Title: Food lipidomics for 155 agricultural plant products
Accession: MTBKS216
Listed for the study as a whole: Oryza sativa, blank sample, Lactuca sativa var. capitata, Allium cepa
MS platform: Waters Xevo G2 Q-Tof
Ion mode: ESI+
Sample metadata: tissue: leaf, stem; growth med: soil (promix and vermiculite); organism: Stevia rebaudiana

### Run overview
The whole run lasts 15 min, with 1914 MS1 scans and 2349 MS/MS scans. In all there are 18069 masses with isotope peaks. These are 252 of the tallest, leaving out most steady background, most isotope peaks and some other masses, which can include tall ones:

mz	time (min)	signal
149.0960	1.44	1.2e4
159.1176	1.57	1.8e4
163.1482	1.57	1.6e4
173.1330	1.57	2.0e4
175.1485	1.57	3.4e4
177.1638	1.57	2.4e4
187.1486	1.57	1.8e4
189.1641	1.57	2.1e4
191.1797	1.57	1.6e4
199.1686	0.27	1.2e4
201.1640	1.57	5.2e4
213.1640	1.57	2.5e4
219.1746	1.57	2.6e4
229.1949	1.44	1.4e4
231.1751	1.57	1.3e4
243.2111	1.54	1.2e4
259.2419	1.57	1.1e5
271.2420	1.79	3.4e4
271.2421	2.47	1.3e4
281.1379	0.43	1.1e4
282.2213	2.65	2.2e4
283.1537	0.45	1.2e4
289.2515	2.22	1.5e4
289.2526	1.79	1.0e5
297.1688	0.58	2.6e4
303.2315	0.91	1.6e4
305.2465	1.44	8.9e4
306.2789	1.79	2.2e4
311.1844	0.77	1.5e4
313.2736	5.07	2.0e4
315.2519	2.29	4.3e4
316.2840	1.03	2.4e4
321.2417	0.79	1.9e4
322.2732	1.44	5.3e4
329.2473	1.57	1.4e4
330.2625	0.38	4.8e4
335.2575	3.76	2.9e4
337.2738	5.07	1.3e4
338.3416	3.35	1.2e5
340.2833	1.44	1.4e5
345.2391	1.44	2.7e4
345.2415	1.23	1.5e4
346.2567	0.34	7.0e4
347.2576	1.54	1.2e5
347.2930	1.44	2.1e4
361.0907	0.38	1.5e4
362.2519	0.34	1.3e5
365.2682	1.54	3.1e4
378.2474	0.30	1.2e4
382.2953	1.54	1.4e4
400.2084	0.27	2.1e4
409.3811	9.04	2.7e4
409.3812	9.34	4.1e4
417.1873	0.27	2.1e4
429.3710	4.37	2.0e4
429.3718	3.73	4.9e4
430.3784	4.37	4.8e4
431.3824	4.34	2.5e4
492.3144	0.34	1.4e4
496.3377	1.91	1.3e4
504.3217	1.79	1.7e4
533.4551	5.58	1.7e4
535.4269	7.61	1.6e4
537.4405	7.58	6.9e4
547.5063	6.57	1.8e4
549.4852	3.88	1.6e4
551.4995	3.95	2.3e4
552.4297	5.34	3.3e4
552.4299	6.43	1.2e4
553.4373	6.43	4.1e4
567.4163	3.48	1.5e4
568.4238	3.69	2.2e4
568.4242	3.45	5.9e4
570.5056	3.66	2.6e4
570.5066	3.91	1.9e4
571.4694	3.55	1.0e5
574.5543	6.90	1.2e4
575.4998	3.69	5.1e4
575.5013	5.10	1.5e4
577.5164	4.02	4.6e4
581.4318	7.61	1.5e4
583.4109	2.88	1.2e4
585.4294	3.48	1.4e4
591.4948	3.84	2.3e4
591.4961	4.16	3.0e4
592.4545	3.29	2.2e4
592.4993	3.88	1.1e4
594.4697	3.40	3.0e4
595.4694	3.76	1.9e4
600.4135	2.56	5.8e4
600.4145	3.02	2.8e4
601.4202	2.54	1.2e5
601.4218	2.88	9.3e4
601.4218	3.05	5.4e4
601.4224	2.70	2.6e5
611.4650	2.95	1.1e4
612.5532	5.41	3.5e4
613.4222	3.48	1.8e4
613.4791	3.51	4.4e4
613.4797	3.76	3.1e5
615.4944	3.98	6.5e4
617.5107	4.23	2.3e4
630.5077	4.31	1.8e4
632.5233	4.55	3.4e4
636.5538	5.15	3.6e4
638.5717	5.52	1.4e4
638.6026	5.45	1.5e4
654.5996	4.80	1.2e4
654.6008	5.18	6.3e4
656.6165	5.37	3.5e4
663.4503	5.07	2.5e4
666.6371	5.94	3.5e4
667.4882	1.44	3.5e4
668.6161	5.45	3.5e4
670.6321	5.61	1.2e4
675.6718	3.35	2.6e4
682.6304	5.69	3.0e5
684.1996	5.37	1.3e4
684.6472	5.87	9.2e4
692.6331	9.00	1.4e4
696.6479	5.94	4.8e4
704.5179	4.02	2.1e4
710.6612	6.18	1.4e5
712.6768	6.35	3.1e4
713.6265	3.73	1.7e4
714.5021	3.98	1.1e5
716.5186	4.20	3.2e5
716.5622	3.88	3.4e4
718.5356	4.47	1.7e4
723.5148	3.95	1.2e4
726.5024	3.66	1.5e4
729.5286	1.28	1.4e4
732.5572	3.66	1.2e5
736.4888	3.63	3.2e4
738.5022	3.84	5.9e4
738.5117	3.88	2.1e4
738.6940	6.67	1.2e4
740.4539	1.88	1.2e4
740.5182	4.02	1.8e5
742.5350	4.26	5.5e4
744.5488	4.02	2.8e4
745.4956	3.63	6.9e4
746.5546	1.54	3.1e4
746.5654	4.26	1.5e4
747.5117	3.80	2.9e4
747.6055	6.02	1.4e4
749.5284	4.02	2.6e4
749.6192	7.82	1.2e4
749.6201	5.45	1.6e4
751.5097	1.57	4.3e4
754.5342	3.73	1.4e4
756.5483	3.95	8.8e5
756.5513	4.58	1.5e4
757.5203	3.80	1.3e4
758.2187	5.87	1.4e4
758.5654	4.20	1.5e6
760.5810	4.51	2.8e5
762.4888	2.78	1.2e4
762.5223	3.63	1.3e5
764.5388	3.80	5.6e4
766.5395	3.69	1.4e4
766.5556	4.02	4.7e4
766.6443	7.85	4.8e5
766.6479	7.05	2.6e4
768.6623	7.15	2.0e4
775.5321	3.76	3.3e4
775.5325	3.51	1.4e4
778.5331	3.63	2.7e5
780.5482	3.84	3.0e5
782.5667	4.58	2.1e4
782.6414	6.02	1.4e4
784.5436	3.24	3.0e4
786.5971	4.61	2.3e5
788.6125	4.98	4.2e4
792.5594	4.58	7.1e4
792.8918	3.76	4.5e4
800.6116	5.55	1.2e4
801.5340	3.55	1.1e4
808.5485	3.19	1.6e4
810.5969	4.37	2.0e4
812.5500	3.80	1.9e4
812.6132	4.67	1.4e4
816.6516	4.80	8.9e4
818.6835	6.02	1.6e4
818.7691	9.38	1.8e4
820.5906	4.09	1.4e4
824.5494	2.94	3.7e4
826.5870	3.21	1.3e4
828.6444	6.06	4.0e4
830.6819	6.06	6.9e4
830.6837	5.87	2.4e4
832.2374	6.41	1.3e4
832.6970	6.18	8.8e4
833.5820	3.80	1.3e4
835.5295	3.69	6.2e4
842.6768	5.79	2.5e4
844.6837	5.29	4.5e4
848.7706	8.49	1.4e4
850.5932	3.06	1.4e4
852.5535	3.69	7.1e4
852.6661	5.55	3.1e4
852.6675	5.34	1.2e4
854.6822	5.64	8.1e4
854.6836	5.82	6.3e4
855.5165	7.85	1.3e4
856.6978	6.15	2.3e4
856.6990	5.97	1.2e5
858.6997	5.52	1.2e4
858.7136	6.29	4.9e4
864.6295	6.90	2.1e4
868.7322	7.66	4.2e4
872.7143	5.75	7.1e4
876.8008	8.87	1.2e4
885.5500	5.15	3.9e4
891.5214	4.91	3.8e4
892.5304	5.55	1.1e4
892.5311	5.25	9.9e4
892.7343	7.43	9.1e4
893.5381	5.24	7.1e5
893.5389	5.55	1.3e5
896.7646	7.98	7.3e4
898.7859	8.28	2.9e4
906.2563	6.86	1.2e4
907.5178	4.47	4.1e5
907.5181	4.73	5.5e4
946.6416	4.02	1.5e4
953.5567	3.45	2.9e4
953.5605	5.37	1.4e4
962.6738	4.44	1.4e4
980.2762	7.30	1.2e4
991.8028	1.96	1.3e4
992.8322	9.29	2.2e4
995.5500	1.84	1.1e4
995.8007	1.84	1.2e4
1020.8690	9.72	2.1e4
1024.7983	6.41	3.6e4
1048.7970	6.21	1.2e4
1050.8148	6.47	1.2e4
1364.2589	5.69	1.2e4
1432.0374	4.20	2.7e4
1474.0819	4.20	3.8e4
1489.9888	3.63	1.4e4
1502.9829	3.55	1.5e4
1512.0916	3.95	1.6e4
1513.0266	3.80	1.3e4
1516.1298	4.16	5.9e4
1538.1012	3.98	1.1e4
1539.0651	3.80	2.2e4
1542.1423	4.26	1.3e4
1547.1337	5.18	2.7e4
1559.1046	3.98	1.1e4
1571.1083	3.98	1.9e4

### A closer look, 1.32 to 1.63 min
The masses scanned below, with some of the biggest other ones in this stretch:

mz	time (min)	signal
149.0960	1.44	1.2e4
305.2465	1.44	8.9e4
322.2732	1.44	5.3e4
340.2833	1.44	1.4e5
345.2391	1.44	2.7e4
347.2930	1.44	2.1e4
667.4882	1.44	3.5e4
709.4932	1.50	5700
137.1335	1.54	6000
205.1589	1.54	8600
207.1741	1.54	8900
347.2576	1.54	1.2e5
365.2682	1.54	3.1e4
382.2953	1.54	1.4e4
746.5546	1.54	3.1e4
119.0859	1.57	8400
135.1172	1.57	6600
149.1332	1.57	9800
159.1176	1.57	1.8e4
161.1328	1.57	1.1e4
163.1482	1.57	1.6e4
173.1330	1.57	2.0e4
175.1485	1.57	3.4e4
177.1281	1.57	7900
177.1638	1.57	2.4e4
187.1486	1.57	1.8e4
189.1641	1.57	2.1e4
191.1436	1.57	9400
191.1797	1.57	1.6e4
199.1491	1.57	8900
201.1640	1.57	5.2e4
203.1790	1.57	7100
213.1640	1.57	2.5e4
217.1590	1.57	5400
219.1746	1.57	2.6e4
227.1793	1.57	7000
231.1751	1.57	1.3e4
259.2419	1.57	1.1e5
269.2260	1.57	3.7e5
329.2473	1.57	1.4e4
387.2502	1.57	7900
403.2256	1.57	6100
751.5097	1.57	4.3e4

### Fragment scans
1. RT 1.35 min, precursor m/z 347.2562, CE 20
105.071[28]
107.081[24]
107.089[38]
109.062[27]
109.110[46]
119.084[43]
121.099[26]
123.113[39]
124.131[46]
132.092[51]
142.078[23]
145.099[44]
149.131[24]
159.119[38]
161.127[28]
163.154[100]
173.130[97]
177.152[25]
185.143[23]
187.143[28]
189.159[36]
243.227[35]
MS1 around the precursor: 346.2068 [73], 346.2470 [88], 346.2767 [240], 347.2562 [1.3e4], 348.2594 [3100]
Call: Best ion formula, uncertain: C22H35O3+. Much of the strong signal is not assigned to this ion.

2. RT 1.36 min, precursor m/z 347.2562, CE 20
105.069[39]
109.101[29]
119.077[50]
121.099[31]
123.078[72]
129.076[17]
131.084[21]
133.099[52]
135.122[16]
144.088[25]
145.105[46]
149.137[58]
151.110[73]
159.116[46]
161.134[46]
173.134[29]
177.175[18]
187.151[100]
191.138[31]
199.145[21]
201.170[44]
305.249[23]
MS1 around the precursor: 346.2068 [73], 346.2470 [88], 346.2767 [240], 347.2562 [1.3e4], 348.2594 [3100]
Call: Best ion formula, uncertain: C22H35O3+. Much of the strong signal is not assigned to this ion.

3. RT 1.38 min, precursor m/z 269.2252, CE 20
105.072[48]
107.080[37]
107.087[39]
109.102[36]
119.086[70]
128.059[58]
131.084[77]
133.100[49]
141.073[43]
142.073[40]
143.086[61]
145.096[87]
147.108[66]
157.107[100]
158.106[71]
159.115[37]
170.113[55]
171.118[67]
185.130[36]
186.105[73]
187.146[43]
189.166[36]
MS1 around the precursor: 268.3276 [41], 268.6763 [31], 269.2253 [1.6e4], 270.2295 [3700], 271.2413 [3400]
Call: Best ion formula, uncertain: C20H29+. Much of the strong signal is not assigned to this ion.

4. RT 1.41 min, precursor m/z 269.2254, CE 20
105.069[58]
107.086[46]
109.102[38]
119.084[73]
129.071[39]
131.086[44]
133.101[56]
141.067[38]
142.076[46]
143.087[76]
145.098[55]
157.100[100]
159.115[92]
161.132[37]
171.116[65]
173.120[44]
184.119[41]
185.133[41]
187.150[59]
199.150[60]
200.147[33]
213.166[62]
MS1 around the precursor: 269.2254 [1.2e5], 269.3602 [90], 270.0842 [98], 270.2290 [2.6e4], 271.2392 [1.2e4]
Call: Tentative formulas, best first: C20H29+, score 0.77. Under C20H29+: peaks explained: 213.166 C16H21+, 199.150 C15H19+, 187.150 C14H19+, 185.133 C14H17+, 171.116 C13H15+, 161.132 C12H17+, 159.115 C12H15+, 157.100 C12H13+, 143.087 C11H11+, 133.101 C10H13+, 131.086 C10H11+, 129.071 C10H9+, 119.084 C9H11+, 109.102 C8H13+, 107.086 C8H11+, 105.069 C8H9+.

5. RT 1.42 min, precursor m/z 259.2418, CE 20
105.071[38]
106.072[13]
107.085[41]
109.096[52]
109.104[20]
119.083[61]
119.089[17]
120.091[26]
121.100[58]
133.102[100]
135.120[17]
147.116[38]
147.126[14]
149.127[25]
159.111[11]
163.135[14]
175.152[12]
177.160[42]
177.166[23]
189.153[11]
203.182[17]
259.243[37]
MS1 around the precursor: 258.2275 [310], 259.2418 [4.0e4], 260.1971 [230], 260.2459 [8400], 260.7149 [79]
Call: Best ion formula, uncertain: C19H31+. Much of the strong signal is not assigned to this ion.

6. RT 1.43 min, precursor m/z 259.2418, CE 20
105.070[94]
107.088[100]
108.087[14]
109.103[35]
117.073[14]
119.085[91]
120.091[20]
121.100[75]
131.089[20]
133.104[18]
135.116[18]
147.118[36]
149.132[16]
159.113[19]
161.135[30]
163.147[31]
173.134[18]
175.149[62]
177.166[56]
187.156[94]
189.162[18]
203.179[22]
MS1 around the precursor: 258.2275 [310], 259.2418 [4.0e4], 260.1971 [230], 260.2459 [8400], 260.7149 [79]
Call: The ion is C19H31+. Estimated probability 1.00.
Fragment ions: 105.070 C8H9+; 109.103 C8H13+; 119.085 C9H11+; 135.116 C10H15+; 147.118 C11H15+; 149.132 C11H17+; 163.147 C12H19+; 173.134 C13H17+; 175.149 C13H19+; 203.179 C15H23+

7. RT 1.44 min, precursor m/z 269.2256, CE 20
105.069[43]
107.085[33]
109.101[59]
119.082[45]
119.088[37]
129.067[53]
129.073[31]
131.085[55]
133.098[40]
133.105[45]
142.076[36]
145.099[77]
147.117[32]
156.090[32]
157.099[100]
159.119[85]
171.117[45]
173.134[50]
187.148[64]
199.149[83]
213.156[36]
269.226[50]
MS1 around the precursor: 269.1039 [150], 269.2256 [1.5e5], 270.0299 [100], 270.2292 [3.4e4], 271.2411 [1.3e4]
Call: Best ion formula, uncertain: C20H29+. Much of the strong signal is not assigned to this ion.

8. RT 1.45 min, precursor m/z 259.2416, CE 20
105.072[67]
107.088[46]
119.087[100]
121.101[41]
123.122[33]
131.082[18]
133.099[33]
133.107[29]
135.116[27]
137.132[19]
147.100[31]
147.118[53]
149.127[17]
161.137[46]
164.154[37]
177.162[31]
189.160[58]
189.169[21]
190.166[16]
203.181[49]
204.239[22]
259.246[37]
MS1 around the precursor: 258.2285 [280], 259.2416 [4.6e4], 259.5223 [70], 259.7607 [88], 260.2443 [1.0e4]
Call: Best ion formula, uncertain: C19H31+. Much of the strong signal is not assigned to this ion.

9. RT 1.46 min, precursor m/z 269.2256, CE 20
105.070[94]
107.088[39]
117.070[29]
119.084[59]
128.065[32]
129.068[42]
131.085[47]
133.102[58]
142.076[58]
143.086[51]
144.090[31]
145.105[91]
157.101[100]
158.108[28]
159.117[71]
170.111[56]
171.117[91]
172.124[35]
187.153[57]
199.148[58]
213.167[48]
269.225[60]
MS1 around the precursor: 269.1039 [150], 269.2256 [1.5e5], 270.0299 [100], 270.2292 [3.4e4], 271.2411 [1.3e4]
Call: The ion is C20H29+.

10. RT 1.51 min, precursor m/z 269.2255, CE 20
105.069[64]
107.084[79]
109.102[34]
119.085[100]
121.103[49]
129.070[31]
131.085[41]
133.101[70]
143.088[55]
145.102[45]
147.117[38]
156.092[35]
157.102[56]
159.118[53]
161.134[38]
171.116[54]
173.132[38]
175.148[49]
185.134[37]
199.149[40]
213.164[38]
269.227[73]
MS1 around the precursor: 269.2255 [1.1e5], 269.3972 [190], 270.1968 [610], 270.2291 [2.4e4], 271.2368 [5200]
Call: The ion is C20H29+. Estimated probability 0.93.
Fragment ions: 105.069 C8H9+; 109.102 C8H13+; 119.085 C9H11+; 129.070 C10H9+; 131.085 C10H11+; 133.101 C10H13+; 145.102 C11H13+; 147.117 C11H15+; 157.102 C12H13+; 159.118 C12H15+; 161.134 C12H17+; 171.116 C13H15+; 173.132 C13H17+; 175.148 C13H19+; 185.134 C14H17+; 199.149 C15H19+; 213.164 C16H21+; 269.227 C20H29+ precursor

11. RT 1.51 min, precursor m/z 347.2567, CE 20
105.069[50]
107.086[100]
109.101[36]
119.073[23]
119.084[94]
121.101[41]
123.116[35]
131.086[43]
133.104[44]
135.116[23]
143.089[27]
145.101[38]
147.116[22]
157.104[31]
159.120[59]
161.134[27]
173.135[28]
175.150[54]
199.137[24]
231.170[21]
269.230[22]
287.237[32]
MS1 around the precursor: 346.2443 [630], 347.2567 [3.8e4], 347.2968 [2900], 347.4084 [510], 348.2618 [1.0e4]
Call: The ion is C22H35O3+. Estimated probability 0.99.
Fragment ions: 105.069 C8H9+; 107.086 C8H11+; 109.101 C8H13+; 119.084 C9H11+; 123.116 C9H15+; 131.086 C10H11+; 135.116 C10H15+; 145.101 C11H13+; 147.116 C11H15+; 161.134 C12H17+; 175.150 C13H19+; 287.237 C20H31O+

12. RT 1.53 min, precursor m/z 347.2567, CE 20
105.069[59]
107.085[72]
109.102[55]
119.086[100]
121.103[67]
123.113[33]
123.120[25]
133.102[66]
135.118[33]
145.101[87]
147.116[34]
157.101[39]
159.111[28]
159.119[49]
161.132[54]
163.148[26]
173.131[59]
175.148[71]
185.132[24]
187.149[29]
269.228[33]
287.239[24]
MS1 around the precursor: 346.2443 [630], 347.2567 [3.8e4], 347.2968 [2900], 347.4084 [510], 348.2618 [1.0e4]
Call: The ion is C22H35O3+. Estimated probability 0.99.
Fragment ions: 105.069 C8H9+; 107.085 C8H11+; 109.102 C8H13+; 119.086 C9H11+; 133.102 C10H13+; 135.118 C10H15+; 145.101 C11H13+; 147.116 C11H15+; 157.101 C12H13+; 161.132 C12H17+; 163.148 C12H19+; 173.131 C13H17+; 175.148 C13H19+; 185.132 C14H17+; 187.149 C14H19+; 269.228 C20H29+; 287.239 C20H31O+

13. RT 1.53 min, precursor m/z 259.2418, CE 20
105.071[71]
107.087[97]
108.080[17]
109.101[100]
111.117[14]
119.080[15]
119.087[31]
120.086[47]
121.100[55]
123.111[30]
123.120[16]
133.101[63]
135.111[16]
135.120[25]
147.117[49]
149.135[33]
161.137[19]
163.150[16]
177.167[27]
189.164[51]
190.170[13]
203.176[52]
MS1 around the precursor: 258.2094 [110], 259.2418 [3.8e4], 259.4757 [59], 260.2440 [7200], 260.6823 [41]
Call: The ion is C19H31+. Estimated probability 1.00.
Fragment ions: 105.071 C8H9+; 107.087 C8H11+; 109.101 C8H13+; 111.117 C8H15+; 119.087 C9H11+; 133.101 C10H13+; 147.117 C11H15+; 189.164 C14H21+

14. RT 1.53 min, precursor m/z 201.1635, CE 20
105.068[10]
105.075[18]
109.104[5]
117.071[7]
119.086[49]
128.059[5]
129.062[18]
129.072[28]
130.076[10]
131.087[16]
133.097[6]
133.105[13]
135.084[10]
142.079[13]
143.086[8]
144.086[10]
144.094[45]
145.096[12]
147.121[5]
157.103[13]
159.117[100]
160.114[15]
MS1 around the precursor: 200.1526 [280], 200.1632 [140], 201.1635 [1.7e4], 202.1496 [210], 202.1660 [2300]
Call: The ion is C15H21+. Estimated probability 0.99.
Fragment ions: 105.068 C8H9+; 117.071 C9H9+; 119.086 C9H11+; 131.087 C10H11+; 143.086 C11H11+; 159.117 C12H15+

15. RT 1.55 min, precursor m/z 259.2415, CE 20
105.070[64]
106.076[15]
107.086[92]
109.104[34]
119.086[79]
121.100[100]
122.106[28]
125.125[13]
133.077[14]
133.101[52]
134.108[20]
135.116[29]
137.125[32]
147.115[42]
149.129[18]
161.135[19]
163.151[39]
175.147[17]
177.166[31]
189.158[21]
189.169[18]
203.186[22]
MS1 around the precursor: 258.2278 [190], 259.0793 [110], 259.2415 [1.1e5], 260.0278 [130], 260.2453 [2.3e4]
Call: The ion is C19H31+. Estimated probability 1.00.
Fragment ions: 105.070 C8H9+; 107.086 C8H11+; 119.086 C9H11+; 133.101 C10H13+; 135.116 C10H15+; 147.115 C11H15+; 175.147 C13H19+

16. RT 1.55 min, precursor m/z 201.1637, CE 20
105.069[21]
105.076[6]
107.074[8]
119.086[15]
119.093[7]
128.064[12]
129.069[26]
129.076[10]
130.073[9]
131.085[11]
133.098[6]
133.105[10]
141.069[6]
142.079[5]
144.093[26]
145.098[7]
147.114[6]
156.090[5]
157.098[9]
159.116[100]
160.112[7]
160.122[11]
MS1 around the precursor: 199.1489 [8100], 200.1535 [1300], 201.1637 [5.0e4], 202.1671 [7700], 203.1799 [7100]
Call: The ion is C15H21+. Estimated probability 0.99.
Fragment ions: 105.069 C8H9+; 119.086 C9H11+; 129.069 C10H9+; 131.085 C10H11+; 159.116 C12H15+

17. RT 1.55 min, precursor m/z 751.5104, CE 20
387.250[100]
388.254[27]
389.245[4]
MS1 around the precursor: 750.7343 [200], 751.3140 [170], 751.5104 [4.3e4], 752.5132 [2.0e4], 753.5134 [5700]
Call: Best ion formula, uncertain: C44H72NaO8+. A better scan would help confirm this. Estimated probability 0.83.

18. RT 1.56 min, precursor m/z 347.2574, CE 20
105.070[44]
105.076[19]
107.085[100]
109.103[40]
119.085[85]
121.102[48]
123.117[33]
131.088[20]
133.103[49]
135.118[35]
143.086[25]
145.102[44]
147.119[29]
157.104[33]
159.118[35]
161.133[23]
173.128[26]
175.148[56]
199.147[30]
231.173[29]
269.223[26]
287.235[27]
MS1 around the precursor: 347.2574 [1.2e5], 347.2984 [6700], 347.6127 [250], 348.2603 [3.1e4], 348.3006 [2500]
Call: The ion is C22H35O3+. Estimated probability 0.99.
Fragment ions: 105.070 C8H9+; 107.085 C8H11+; 119.085 C9H11+; 123.117 C9H15+; 135.118 C10H15+; 143.086 C11H11+; 145.102 C11H13+; 147.119 C11H15+; 159.118 C12H15+; 161.133 C12H17+; 175.148 C13H19+; 199.147 C15H19+; 231.173 C16H23O+; 287.235 C20H31O+

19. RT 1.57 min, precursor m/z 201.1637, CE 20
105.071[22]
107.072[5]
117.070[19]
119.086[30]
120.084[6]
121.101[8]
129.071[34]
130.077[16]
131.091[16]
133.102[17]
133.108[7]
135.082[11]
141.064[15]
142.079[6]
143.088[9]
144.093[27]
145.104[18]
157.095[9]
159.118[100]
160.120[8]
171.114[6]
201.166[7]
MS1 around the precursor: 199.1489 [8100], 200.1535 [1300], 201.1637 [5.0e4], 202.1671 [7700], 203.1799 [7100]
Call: The ion is C15H21+. A better scan would help confirm this. Estimated probability 0.97.
Fragment ions: 105.071 C8H9+; 117.070 C9H9+; 119.086 C9H11+; 129.071 C10H9+; 133.102 C10H13+; 159.118 C12H15+; 201.166 C15H21+ precursor

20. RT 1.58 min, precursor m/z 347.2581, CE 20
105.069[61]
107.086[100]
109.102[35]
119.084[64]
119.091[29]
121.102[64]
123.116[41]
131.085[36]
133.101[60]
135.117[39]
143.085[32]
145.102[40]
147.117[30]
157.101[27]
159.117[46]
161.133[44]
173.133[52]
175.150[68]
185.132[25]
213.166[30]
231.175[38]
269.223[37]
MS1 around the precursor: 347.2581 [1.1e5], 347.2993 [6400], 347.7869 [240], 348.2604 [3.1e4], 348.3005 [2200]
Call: The ion is C22H35O3+. Estimated probability 0.99.
Fragment ions: 105.069 C8H9+; 107.086 C8H11+; 109.102 C8H13+; 123.116 C9H15+; 131.085 C10H11+; 133.101 C10H13+; 135.117 C10H15+; 143.085 C11H11+; 145.102 C11H13+; 147.117 C11H15+; 157.101 C12H13+; 159.117 C12H15+; 161.133 C12H17+; 173.133 C13H17+; 175.150 C13H19+; 185.132 C14H17+; 213.166 C16H21+; 231.175 C16H23O+

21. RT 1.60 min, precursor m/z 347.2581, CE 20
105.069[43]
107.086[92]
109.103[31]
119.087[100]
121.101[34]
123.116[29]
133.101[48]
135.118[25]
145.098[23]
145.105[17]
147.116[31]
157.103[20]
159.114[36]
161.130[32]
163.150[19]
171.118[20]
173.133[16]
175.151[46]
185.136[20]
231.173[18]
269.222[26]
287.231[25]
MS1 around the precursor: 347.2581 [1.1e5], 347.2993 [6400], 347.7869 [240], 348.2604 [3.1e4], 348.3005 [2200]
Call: The ion is C22H35O3+. Estimated probability 0.99.
Fragment ions: 105.069 C8H9+; 107.086 C8H11+; 109.103 C8H13+; 119.087 C9H11+; 123.116 C9H15+; 133.101 C10H13+; 135.118 C10H15+; 147.116 C11H15+; 163.150 C12H19+; 171.118 C13H15+; 173.133 C13H17+; 231.173 C16H23O+

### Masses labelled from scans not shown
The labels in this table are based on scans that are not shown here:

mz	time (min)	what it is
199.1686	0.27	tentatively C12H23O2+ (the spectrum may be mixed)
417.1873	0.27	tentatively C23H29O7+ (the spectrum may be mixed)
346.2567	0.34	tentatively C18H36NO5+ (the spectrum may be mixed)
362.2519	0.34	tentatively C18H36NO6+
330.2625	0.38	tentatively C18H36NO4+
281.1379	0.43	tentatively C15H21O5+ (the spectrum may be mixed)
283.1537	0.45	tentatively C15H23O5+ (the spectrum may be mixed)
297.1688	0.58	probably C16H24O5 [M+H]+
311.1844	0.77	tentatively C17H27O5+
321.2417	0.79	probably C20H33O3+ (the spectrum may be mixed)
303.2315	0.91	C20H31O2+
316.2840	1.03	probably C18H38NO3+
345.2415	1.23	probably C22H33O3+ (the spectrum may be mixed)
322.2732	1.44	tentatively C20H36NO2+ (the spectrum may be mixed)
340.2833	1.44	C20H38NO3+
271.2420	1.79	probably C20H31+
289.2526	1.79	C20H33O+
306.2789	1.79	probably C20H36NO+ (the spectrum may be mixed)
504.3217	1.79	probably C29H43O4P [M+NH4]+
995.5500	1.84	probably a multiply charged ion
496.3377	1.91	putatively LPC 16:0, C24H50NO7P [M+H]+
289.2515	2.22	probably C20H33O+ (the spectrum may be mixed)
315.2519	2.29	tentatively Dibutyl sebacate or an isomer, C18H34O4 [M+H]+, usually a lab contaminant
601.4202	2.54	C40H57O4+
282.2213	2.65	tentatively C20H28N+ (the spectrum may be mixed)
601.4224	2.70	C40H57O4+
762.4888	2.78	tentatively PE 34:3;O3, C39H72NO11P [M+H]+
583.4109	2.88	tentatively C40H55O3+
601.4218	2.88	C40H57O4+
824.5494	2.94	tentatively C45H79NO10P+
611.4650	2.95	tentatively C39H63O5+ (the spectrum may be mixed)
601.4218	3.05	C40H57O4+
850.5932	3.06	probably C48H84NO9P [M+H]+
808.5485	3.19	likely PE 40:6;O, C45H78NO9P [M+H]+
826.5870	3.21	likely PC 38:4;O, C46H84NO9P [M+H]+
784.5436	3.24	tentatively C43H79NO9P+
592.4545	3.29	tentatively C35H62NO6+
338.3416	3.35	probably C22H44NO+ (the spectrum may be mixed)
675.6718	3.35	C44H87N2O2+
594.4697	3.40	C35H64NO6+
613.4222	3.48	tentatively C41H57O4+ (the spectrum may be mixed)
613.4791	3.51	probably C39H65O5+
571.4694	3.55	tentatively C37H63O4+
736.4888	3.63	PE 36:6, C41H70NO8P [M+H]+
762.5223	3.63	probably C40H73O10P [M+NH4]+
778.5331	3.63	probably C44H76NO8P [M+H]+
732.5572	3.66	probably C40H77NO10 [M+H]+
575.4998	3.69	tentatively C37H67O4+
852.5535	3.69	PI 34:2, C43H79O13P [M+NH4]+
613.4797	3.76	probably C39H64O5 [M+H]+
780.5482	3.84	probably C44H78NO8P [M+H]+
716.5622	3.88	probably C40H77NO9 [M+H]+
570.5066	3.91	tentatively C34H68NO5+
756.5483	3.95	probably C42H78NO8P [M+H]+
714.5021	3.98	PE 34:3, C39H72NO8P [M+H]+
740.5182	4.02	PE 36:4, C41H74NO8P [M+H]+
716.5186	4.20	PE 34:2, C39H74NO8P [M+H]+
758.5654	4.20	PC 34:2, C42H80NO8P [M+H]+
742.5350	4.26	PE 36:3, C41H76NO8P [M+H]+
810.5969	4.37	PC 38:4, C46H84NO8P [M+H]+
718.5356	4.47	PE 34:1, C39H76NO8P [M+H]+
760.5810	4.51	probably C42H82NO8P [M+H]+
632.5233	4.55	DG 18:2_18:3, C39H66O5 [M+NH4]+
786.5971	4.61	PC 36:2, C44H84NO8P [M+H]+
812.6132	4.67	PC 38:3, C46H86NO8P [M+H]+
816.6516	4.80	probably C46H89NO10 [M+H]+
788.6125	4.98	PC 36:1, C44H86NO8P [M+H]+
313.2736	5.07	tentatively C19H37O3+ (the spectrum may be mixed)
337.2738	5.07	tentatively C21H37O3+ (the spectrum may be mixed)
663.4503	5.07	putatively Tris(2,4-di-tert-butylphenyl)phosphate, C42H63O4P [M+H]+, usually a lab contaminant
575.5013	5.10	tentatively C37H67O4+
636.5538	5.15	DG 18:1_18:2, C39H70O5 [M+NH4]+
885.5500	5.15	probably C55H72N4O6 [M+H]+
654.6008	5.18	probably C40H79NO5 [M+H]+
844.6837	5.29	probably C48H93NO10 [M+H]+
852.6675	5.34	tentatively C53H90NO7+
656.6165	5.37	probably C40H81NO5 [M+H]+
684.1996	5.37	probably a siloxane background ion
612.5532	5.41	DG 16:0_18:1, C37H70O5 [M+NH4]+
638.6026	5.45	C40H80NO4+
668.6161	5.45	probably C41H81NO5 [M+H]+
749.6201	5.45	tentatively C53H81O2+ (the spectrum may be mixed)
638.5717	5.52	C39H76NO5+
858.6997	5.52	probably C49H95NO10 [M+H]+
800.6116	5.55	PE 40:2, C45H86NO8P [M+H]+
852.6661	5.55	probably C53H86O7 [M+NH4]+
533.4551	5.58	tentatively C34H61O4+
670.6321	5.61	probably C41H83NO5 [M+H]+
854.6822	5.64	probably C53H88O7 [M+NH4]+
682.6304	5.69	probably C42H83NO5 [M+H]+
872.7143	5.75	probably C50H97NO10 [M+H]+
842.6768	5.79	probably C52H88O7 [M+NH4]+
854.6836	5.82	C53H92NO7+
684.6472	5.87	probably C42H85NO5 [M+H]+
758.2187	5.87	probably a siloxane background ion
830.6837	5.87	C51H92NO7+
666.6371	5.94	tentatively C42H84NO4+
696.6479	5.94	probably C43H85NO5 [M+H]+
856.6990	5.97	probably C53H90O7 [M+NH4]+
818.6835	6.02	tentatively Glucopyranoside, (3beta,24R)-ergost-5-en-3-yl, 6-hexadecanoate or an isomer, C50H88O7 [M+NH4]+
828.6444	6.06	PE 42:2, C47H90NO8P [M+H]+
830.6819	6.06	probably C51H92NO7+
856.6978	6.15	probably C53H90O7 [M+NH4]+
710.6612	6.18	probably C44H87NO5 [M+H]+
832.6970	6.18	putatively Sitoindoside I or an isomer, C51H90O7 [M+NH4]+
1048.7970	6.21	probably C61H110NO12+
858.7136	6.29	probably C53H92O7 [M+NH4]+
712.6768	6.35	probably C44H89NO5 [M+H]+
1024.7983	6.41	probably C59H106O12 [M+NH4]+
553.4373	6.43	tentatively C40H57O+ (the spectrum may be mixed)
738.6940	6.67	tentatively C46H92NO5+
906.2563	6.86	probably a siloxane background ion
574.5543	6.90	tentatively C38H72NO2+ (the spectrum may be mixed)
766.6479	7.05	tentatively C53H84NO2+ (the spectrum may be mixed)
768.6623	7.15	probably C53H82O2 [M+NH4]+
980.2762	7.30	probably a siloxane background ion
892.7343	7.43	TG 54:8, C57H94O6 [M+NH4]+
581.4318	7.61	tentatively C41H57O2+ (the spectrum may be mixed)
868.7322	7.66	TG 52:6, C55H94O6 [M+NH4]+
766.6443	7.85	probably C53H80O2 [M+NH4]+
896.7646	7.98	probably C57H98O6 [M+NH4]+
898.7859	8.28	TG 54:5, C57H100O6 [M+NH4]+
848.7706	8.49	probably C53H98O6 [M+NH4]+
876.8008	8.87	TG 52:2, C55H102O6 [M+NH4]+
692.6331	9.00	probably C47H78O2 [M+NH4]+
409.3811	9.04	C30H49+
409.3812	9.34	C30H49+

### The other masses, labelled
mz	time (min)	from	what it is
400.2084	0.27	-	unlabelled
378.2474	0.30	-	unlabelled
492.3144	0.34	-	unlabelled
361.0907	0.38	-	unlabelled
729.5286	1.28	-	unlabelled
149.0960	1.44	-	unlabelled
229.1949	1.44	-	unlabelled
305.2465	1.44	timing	probably [M+H-H2O]+ of the molecule that gives 340.2833 (C20H34O3)
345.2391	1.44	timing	probably [M+Na]+ of the molecule that gives 340.2833 (C20H34O3)
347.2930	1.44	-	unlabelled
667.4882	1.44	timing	probably [2M+Na]+ of the molecule that gives 340.2833 (C20H34O3)
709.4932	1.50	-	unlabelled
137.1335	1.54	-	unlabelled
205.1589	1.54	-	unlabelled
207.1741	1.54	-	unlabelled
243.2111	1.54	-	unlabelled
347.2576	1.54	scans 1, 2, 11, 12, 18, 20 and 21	tentatively C22H35O3+ (the spectrum may be mixed)
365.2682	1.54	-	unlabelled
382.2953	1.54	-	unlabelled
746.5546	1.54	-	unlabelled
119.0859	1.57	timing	probably an in-source fragment of the molecule that gives 269.2260 (tentatively C20H29+)
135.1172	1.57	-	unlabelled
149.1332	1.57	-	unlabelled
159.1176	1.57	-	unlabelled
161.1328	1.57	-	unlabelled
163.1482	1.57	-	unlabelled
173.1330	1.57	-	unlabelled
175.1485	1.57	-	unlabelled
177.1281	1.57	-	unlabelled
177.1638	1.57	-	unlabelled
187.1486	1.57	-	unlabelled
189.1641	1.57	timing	probably an in-source fragment of the molecule that gives 269.2260 (tentatively C20H29+)
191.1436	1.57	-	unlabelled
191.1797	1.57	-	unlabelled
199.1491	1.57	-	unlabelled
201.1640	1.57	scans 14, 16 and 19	C15H21+
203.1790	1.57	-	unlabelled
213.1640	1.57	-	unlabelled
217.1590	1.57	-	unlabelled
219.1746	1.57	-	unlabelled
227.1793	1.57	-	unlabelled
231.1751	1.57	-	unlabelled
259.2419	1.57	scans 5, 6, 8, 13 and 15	tentatively C19H31+ (the spectrum may be mixed)
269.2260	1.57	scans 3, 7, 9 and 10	tentatively C20H29+ (the spectrum may be mixed)
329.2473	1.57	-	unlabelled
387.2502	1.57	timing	probably an in-source fragment of the molecule that gives 751.5097 (tentatively C44H72NaO8+)
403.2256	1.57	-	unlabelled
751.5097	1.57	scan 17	tentatively C44H72NaO8+
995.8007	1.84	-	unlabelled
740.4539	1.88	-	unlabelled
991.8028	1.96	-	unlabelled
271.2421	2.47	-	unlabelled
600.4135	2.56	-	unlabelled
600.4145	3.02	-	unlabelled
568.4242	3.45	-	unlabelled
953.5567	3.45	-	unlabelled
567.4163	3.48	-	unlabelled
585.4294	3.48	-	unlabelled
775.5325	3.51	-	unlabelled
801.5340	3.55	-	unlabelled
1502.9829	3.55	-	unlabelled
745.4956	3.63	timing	probably [M+H]+ of the molecule that gives 762.5223 (C40H73O10P)
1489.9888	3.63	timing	probably [2M+H]+ of the molecule that gives 762.5223 (C40H73O10P)
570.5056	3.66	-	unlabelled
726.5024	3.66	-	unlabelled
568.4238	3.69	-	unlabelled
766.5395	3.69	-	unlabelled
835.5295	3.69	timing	probably [M+H]+ of the molecule that gives 852.5535 (PI 34:2)
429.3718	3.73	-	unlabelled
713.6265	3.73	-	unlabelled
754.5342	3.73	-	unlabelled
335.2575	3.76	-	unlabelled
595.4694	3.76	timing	probably [M+H-H2O]+ of the molecule that gives 613.4797 (C39H64O5)
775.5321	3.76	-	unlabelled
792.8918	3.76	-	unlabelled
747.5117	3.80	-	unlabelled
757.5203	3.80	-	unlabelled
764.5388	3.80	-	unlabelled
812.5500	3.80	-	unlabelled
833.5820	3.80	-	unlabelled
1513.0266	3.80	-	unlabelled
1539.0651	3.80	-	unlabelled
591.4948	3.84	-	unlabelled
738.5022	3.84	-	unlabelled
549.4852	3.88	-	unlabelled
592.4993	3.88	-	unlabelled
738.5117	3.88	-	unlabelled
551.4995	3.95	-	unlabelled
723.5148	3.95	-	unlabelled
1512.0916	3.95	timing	probably [2M+H]+ of the molecule that gives 756.5483 (C42H78NO8P)
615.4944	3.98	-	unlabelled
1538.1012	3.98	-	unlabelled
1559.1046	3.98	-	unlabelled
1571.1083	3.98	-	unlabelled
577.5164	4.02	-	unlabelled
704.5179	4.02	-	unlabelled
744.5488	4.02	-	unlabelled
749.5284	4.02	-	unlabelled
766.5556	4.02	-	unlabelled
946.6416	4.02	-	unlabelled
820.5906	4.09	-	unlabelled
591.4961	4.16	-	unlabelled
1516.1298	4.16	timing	probably [2M+H]+ of the molecule that gives 758.5654 (PC 34:2)
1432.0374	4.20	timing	probably [2M+H]+ of the molecule that gives 716.5186 (PE 34:2)
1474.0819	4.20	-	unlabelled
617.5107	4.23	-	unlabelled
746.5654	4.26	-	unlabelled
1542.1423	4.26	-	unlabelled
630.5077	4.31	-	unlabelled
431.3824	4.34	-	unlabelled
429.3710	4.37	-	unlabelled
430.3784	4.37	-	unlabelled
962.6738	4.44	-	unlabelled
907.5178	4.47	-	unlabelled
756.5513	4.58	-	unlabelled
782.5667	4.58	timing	probably [M+Na]+ of the molecule that gives 760.5810 (C42H82NO8P)
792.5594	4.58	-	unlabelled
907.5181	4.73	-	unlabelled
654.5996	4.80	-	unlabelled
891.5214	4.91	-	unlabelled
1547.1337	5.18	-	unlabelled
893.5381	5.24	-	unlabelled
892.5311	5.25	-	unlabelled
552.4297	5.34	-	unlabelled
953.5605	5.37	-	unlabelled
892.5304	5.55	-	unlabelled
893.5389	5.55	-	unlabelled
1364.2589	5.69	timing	probably [2M+H]+ of the molecule that gives 682.6304 (C42H83NO5)
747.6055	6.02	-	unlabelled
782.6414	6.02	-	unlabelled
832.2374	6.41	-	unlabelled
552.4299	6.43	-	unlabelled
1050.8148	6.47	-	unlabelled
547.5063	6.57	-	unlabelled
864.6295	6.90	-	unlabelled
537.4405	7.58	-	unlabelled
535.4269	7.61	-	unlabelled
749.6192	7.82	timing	probably [M+H]+ of the molecule that gives 766.6443 (C53H80O2)
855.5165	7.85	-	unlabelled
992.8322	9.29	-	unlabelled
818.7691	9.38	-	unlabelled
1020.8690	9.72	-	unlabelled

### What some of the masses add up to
- At 1.44 min, 4 masses probably come from one molecule, C20H34O3: 340.2833 [M+NH4]+, 345.2391 [M+Na]+, 305.2465 [M+H-H2O]+ and 667.4882 [2M+Na]+.
- At 3.63 min, 3 masses probably come from one molecule, C40H73O10P: 762.5223 [M+NH4]+, 745.4956 [M+H]+ and 1489.9888 [2M+H]+.
- At 3.69 min, 2 masses probably come from one molecule, PI 34:2 (C43H79O13P): 852.5535 [M+NH4]+ and 835.5295 [M+H]+.
- At 3.76 min, 2 masses probably come from one molecule, C39H64O5: 613.4797 [M+H]+ and 595.4694 [M+H-H2O]+.
- At 3.95 min, 2 masses probably come from one molecule, C42H78NO8P: 756.5483 [M+H]+ and 1512.0916 [2M+H]+.
- At 4.20 min, 2 masses probably come from one molecule, PC 34:2 (C42H80NO8P): 758.5654 [M+H]+ and 1516.1298 [2M+H]+.
- At 4.20 min, 2 masses probably come from one molecule, PE 34:2 (C39H74NO8P): 716.5186 [M+H]+ and 1432.0374 [2M+H]+.
- At 4.51 min, 2 masses probably come from one molecule, C42H82NO8P: 760.5810 [M+H]+ and 782.5667 [M+Na]+.
- At 5.69 min, 2 masses probably come from one molecule, C42H83NO5: 682.6304 [M+H]+ and 1364.2589 [2M+H]+.
- At 7.85 min, 2 masses probably come from one molecule, C53H80O2: 766.6443 [M+NH4]+ and 749.6192 [M+H]+.